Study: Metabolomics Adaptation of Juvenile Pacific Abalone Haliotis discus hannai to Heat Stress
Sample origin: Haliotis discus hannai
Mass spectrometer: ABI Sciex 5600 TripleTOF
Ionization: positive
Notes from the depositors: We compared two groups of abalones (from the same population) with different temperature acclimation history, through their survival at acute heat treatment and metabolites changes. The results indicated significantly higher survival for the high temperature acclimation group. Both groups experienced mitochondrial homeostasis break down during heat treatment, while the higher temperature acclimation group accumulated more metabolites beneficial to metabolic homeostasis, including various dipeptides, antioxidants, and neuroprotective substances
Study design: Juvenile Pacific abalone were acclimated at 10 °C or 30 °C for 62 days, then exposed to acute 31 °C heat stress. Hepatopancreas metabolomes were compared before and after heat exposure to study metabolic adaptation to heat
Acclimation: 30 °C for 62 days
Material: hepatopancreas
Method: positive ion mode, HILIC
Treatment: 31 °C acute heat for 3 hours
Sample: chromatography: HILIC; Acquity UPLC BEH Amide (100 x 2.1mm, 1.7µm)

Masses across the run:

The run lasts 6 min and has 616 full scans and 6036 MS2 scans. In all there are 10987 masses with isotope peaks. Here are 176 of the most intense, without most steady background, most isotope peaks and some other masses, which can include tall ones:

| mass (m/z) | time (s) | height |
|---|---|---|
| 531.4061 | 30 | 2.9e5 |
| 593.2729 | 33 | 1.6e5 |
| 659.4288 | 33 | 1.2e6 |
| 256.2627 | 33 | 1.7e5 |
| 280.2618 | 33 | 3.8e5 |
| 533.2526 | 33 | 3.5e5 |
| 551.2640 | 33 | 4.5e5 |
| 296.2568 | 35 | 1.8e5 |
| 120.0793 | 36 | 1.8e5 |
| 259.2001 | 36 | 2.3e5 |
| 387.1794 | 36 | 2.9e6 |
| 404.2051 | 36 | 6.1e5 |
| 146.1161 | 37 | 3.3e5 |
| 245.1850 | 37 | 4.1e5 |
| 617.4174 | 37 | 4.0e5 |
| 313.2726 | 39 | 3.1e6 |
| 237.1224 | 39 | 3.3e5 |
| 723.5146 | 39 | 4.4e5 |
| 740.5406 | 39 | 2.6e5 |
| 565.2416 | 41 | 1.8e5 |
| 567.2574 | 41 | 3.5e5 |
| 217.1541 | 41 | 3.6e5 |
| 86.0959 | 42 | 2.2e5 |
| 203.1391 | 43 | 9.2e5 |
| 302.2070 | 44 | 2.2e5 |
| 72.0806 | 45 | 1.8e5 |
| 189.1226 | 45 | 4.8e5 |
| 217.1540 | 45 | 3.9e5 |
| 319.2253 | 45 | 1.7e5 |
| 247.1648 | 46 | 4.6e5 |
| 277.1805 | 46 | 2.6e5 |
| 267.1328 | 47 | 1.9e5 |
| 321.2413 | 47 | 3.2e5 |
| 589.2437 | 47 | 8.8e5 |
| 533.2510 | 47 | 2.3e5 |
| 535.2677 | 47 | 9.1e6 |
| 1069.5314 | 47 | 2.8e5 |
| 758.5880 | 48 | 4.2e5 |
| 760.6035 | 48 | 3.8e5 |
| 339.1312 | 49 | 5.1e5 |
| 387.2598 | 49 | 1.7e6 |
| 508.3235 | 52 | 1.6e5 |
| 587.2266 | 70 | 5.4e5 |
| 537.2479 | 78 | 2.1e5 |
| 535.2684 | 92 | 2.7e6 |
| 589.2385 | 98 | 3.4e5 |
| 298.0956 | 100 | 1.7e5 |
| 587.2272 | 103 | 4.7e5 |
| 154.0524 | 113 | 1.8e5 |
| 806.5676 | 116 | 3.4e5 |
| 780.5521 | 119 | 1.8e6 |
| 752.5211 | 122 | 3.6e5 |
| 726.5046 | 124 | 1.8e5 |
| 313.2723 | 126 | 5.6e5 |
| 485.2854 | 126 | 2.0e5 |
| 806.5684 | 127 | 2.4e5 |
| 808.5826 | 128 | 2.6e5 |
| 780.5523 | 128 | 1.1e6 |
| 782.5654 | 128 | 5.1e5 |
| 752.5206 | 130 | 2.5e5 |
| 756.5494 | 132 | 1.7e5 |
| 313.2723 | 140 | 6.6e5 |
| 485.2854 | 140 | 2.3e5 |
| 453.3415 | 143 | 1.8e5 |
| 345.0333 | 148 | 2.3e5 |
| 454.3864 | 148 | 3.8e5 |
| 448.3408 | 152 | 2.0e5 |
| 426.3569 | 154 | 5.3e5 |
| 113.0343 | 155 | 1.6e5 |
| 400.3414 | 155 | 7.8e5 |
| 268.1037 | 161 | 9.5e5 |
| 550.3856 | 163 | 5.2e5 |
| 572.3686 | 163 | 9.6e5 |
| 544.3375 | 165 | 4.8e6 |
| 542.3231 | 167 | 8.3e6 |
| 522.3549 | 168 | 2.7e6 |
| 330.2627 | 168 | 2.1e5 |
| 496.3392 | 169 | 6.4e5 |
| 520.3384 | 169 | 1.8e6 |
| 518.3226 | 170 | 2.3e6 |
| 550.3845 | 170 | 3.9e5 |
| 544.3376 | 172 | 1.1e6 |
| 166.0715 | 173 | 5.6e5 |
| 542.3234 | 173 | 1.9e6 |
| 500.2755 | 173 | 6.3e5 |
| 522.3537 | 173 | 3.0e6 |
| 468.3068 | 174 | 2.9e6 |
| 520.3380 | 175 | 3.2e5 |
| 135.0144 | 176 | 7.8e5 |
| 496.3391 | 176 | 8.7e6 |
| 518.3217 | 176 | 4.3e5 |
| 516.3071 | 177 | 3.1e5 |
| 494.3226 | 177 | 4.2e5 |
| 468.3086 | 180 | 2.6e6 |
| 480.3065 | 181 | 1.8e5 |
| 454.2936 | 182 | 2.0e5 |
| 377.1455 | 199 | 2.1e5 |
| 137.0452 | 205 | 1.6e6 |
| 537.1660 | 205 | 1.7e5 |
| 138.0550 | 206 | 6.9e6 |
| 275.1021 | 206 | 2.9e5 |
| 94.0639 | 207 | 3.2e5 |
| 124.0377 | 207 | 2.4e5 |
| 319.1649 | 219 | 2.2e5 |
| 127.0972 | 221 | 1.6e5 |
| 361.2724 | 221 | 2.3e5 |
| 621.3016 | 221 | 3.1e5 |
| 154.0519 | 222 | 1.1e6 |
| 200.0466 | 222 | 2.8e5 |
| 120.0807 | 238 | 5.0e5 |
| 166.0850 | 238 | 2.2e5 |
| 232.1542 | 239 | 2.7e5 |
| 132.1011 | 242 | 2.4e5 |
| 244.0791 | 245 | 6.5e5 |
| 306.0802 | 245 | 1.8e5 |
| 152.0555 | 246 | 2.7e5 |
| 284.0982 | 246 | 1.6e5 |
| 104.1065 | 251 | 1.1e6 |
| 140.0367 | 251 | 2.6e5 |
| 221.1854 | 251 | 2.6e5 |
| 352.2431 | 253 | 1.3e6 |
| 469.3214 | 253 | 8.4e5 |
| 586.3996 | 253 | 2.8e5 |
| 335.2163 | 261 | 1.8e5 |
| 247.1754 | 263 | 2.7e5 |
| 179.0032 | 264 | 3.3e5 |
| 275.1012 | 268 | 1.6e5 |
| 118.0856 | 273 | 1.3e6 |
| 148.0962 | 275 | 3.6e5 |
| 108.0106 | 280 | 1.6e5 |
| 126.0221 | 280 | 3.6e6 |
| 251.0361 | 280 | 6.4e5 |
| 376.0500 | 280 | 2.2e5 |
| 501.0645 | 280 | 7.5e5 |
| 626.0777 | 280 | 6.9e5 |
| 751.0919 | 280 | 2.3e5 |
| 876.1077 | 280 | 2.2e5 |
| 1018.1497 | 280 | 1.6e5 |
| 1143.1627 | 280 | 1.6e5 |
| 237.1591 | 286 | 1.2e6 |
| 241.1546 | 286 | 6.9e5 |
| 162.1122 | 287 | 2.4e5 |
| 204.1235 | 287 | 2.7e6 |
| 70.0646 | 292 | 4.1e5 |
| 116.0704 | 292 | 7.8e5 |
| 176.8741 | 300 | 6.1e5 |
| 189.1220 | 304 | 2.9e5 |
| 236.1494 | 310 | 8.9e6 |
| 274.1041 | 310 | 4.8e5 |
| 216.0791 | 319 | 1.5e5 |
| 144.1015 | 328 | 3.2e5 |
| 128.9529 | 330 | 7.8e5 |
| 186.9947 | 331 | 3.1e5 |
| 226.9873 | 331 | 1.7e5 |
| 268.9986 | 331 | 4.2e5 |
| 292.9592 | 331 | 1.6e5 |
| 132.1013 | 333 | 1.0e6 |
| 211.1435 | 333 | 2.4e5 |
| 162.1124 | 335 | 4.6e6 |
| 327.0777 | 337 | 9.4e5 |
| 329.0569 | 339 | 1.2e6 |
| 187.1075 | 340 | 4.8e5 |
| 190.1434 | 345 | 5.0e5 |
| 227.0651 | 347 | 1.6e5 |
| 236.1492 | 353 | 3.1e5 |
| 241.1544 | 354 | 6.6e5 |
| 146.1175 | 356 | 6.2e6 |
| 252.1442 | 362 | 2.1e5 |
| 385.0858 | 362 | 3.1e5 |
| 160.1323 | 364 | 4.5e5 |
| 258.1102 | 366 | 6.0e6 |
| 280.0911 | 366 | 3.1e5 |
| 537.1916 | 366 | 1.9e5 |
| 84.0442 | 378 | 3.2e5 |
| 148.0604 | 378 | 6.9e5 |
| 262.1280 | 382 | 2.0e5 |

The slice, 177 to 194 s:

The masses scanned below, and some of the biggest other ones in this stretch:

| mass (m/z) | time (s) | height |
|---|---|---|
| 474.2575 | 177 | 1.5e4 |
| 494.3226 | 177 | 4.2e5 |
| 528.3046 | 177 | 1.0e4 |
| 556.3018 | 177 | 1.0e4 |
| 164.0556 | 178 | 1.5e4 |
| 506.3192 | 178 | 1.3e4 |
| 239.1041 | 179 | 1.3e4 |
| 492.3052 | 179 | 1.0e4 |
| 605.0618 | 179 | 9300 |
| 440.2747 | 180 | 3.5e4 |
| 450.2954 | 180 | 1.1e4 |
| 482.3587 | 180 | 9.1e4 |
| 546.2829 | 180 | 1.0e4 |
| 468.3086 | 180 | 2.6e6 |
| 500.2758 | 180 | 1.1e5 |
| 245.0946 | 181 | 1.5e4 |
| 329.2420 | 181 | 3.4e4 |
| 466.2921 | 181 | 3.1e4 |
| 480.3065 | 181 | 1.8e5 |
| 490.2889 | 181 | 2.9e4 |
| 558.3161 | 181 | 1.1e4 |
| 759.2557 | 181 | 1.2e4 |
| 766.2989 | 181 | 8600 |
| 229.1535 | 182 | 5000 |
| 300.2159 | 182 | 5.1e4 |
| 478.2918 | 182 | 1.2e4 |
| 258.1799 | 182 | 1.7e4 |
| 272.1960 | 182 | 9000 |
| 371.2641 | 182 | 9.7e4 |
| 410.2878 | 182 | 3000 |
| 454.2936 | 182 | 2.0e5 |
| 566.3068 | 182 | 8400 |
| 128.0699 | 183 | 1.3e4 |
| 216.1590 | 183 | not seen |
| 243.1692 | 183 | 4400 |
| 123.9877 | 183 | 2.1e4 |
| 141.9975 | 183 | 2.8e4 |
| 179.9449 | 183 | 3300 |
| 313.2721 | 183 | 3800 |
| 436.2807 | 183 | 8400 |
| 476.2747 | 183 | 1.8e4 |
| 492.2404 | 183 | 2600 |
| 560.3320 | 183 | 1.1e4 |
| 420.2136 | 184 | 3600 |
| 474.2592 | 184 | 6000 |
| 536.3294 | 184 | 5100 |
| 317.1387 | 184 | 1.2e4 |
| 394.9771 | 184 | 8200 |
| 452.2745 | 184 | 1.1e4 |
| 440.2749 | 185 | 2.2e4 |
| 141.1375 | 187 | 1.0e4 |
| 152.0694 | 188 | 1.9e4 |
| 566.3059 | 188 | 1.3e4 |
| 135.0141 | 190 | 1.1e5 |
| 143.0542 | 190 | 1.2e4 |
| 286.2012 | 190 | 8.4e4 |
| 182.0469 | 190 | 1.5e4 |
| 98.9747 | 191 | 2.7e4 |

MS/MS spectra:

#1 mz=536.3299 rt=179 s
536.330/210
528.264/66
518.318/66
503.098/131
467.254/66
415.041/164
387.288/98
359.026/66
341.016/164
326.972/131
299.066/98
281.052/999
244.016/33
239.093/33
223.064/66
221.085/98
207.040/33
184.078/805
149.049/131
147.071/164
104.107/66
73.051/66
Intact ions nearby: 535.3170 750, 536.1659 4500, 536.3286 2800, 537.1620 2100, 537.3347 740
Tentative composition C26H51NO8P+. The spectrum may be mixed.

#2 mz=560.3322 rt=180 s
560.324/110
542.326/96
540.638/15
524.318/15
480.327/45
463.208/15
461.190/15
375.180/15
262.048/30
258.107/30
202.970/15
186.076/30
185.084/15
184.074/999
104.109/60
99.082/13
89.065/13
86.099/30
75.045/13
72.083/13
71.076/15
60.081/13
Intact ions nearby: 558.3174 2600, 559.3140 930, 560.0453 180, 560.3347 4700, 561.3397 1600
Ion C28H51NO8P+, likely [M+H]+ of C28H50NO8P; structure open. (p = 0.94).
Peaks: 542.326 C28H49NO7P+ (H2O lost); 480.327 C27H47NO4P+ (CH4O4 lost); 184.074 C5H15NO4P+; 104.109 C5H14NO+

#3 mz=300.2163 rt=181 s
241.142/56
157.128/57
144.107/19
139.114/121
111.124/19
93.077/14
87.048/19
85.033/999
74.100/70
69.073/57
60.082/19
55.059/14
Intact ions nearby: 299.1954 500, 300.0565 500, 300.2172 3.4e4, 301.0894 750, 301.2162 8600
Tentative composition C16H30NO4+. This spectrum alone may not be enough to confirm it. Much of the strong signal is not assigned to this ion.

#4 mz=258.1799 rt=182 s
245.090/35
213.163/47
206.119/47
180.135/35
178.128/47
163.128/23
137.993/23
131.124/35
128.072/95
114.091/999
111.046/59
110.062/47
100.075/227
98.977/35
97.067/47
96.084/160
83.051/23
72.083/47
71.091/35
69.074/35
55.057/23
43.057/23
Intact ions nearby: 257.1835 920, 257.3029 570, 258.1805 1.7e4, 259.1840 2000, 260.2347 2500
Ion C12H24N3O3+, likely [M+H]+ of C12H23N3O3; structure open. (p = 0.91).
Candidates for C12H23N3O3 [M+H]+, with the chance of each: NC(=O)CCCCCNC(=O)CCCCC(N)=O (in silico): 0.18; none of these: 0.82
Peaks: 213.163 C11H21N2O2+ (CH3NO lost); 128.072 C6H10NO2+ (C6H14N2O lost); 114.091 C6H12NO+ (C6H12N2O2 lost); 111.046 C6H7O2+ (C6H17N3O lost); 110.062 C6H8NO+ (C6H16N2O2 lost); 100.075 C5H10NO+ (C7H14N2O2 lost); 72.083 C4H10N+ (C8H14N2O3 lost)

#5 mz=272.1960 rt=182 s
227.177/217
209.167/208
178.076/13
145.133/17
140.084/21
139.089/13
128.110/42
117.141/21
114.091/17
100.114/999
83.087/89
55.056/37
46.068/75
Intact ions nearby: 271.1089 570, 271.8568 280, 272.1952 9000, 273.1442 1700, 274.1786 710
The ion is C13H26N3O3+. Another ion of the same compound would help confirm this. (p = 0.92).
Peaks: 227.177 C12H23N2O2+ (CH3NO lost); 209.167 C12H21N2O+ (CH5NO2 lost); 100.114 C6H14N+ (C7H12N2O3 lost); 83.087 C6H11+ (C7H15N3O3 lost)

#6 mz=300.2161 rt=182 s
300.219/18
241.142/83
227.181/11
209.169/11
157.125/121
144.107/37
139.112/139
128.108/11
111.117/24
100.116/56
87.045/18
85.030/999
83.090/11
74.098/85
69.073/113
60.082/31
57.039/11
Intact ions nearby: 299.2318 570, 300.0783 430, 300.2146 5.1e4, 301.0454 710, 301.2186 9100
Level 3: related to CAR 8:1, with +CH2 (+14.0157 Da). 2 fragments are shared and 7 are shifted. Ion C16H30NO4+, neutral C16H29NO4. Probably one more CH2 (methylated form or homolog); the site is not known.
Peaks: 300.219 precursor; 157.125 C9H17O2+ (C7H13NO2 lost); 139.112 C9H15O+ (C7H15NO3 lost); 111.117 C8H15+ (C8H15NO4 lost); 87.045 C4H7O2+; 85.030 C4H5O2+; 74.098 C4H12N+; 60.082 C3H10N+

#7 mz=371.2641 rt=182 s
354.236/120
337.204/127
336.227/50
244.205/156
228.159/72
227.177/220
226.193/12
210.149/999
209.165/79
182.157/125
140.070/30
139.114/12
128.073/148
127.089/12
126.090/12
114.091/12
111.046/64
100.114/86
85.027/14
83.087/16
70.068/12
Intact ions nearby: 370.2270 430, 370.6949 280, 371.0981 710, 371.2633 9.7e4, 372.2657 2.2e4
Formula candidates: C18H35N4O4+ 0.64. The first would be C18H34N4O4 as [M+H]+. Under C18H35N4O4+: assigned ions: 244.205 C12H26N3O2+, 227.177 C12H23N2O2+, 210.149 C12H20NO2+, 182.157 C11H20NO+, 111.046 C6H7O2+, 100.114 C6H14N+. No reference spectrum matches.

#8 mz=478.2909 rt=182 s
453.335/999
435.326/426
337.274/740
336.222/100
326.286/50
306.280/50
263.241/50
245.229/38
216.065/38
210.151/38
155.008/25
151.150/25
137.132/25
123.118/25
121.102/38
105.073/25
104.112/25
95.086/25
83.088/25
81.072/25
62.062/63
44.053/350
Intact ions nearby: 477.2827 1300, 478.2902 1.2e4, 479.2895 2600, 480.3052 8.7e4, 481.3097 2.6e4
Fragments are those of a lysophosphatidylethanolamine. Mass fits LPE 18:2, C23H44NO7P, as [M+H]+. The chain is known only by its carbons and double bonds.
Peaks: 337.274 C21H37O3+ (C2H8NO4P lost); 306.280 C20H36NO+ (C3H9O6P lost); 263.241 C18H31O+

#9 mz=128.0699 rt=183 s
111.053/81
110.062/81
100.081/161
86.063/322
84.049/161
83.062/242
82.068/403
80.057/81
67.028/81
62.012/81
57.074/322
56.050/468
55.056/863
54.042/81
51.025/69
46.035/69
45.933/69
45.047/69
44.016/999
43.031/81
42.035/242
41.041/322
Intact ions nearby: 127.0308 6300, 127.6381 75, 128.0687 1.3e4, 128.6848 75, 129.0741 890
Ion C6H10NO2+, likely [M+H]+ of C6H9NO2; structure open. Much of the strong signal is not assigned to this ion.

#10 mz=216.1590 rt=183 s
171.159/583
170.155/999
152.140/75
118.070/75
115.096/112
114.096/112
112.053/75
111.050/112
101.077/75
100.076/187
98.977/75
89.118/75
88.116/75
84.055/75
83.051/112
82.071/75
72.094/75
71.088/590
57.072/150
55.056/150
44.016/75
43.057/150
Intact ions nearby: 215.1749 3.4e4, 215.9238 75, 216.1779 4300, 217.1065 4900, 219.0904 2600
Ion C11H22NO3+, likely [M+H]+ of C11H21NO3; structure open. Much of the strong signal is not assigned to this ion.

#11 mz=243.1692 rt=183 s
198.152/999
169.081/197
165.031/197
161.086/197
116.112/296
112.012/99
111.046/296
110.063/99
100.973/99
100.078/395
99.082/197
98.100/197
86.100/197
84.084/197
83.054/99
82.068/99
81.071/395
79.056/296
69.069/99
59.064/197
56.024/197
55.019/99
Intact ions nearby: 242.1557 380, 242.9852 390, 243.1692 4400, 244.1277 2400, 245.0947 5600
Tentative composition C12H23N2O3+. This spectrum alone may not be enough to confirm it. (p = 0.81).
Peaks: 198.152 C11H20NO2+ (CH3NO lost); 111.046 C6H7O2+ (C6H16N2O lost); 100.078 C5H10NO+ (C7H13NO2 lost); 99.082 C6H11O+ (C6H12N2O2 lost); 81.071 C6H9+ (C6H14N2O3 lost); 79.056 C6H7+ (C6H16N2O3 lost); 69.069 C5H9+ (C7H14N2O3 lost); 55.019 C3H3O+ (C9H20N2O2 lost)

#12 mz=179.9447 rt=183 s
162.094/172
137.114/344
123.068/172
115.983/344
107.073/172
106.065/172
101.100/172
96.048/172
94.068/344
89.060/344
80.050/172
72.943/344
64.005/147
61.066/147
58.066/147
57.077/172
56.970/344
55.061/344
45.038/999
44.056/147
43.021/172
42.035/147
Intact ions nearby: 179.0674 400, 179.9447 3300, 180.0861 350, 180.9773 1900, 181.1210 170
No formula scored well. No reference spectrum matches.

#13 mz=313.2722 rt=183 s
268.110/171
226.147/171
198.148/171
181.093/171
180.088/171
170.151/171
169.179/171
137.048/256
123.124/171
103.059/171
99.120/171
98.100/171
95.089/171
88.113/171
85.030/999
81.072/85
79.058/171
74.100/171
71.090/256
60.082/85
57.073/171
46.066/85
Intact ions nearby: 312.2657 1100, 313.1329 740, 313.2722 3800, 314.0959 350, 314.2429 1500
The ion is C19H37O3+. Possibly formed in the source. Much of the strong signal is not assigned to this ion.

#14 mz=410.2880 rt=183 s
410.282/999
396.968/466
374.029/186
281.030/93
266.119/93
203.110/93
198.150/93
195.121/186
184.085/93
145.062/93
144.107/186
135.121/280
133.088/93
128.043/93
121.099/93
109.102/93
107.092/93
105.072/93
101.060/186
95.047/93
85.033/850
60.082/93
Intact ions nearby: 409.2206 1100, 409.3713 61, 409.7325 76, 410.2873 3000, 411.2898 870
Small ions: 109.102 C8H13+, 105.072 C8H9+, 60.082 C3H10N+. No formula scored well. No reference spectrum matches.

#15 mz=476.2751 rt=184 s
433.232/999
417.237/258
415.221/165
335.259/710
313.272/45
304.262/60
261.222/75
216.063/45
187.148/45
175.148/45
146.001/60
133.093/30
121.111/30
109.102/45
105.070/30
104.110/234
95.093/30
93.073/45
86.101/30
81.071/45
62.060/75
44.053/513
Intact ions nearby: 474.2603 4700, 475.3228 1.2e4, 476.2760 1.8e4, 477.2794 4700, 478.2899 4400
Tentative composition C23H43NO7P+.

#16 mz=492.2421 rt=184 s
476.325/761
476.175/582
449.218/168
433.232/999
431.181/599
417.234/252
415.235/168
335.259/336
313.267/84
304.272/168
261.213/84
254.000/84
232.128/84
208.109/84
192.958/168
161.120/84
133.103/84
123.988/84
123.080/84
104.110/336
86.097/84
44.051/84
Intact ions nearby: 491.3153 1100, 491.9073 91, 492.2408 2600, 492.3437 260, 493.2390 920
Small ions: 133.103 C10H13+, 86.097 C5H12N+, 44.051 C2H6N+. No formula scored well. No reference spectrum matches.

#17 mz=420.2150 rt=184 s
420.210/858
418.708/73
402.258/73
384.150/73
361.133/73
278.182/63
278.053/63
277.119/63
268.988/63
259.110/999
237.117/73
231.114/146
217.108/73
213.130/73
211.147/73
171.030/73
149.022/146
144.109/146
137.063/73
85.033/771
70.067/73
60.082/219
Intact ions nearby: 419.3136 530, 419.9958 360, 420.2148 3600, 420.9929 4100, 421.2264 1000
Small ions: 70.067 C4H8N+, 60.082 C3H10N+. No formula scored well. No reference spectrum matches.

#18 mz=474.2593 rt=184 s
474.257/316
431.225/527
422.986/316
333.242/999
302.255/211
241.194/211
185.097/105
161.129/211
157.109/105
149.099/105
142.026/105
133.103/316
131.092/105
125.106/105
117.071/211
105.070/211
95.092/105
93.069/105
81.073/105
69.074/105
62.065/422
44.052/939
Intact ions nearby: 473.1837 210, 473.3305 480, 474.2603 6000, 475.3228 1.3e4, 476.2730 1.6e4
Tentative composition C23H41NO7P+. This scan alone may not settle the call.

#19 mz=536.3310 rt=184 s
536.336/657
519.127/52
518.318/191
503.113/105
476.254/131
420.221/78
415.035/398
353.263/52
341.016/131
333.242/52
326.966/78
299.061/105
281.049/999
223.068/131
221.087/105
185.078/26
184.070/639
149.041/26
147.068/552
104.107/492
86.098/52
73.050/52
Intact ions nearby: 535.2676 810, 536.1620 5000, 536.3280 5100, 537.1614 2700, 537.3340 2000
Small ions: 104.107 C5H14NO+, 86.098 C5H12N+. No formula scored well. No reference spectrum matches.

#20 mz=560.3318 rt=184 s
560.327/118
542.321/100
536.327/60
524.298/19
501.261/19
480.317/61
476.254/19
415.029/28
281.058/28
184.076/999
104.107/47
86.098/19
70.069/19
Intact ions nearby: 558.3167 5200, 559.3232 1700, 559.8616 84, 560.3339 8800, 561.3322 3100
Ion C28H51NO8P+, likely [M+H]+ of C28H50NO8P; structure open. (p = 0.96).
Peaks: 104.107 C5H14NO+

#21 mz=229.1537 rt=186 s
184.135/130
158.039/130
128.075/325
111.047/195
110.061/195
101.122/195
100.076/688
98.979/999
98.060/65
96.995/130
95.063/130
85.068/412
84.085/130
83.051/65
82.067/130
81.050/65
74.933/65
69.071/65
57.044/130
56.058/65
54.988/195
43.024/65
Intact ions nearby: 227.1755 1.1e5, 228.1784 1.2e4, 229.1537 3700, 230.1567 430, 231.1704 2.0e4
Tentative composition C11H21N2O3+. This spectrum alone may not be enough to confirm it. Much of the strong signal is not assigned to this ion.

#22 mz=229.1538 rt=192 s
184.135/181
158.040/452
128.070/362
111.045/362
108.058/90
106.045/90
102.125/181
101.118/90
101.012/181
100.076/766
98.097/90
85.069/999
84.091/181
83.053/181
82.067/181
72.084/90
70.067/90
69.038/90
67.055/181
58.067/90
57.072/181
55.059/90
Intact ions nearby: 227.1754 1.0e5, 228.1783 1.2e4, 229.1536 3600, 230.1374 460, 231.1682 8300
Neutral losses: CH3NO to 184.135. Small ions: 98.097 C6H12N+, 70.067 C4H8N+, 67.055 C5H7+, 58.067 C3H8N+. No formula scored well. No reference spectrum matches.

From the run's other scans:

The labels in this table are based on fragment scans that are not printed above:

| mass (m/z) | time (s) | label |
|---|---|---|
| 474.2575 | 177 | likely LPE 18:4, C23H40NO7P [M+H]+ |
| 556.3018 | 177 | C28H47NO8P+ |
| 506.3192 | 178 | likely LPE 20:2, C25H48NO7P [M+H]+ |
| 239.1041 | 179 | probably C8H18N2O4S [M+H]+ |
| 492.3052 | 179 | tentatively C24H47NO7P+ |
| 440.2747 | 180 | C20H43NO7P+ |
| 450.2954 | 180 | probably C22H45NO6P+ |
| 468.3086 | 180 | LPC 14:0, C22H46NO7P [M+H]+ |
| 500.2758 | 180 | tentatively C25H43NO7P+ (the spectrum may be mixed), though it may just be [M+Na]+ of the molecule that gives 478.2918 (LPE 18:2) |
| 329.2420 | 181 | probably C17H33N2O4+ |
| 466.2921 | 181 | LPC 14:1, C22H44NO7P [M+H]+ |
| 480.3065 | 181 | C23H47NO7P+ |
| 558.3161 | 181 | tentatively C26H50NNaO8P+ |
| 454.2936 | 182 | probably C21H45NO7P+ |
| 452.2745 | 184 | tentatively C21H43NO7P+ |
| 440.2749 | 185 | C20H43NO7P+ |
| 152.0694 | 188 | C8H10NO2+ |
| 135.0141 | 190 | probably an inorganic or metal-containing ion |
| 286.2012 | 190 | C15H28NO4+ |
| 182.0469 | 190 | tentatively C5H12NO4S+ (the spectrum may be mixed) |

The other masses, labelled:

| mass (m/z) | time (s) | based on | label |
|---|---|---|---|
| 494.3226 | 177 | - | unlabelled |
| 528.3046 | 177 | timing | probably [M+Na]+ of the molecule that gives 506.3192 (likely LPE 20:2) |
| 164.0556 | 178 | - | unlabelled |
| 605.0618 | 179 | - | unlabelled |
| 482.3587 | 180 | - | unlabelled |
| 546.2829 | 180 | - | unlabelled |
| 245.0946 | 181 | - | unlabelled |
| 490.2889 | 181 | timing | probably [M+Na]+ of the molecule that gives 468.3086 (LPC 14:0) |
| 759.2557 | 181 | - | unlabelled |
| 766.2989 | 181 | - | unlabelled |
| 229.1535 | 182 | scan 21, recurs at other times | tentatively C11H21N2O3+ (the spectrum may be mixed) (perhaps background, or a peak's tail) |
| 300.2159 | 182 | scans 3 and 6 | tentatively C16H30NO4+ (the spectrum may be mixed) |
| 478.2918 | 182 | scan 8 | LPE 18:2, C23H44NO7P [M+H]+ |
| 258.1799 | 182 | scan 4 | probably C12H23N3O3 [M+H]+ |
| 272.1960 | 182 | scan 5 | probably C13H26N3O3+ |
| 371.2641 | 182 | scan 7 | unlabelled |
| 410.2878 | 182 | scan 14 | unlabelled |
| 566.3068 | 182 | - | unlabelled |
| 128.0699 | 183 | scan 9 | probably C6H9NO2 [M+H]+ (the spectrum may be mixed) |
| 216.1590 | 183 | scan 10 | probably C11H21NO3 [M+H]+ (the spectrum may be mixed) (not in the survey scan, so doubtful) |
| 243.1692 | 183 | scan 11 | tentatively C12H23N2O3+ |
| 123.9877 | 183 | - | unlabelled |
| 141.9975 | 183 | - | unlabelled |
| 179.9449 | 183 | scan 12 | unlabelled |
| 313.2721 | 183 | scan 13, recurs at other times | probably C19H37O3+ (the spectrum may be mixed) (perhaps background, or a peak's tail) |
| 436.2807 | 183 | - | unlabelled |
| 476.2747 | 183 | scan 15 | tentatively C23H43NO7P+ |
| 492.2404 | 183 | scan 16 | unlabelled |
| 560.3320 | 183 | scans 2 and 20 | probably C28H50NO8P [M+H]+ |
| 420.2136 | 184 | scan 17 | unlabelled |
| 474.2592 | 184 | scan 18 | tentatively C23H41NO7P+ |
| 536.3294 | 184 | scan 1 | tentatively C26H51NO8P+ (the spectrum may be mixed) |
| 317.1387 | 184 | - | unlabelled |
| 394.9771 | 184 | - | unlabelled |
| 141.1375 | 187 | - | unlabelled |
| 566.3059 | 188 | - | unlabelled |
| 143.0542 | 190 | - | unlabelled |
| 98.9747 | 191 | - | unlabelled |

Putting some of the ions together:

- At 178 s, 2 masses probably come from one molecule, likely LPE 20:2 (C25H48NO7P): 506.3192 [M+H]+ and 528.3046 [M+Na]+.
- At 180 s, 2 masses probably come from one molecule, LPC 14:0 (C22H46NO7P): 468.3086 [M+H]+ and 490.2889 [M+Na]+.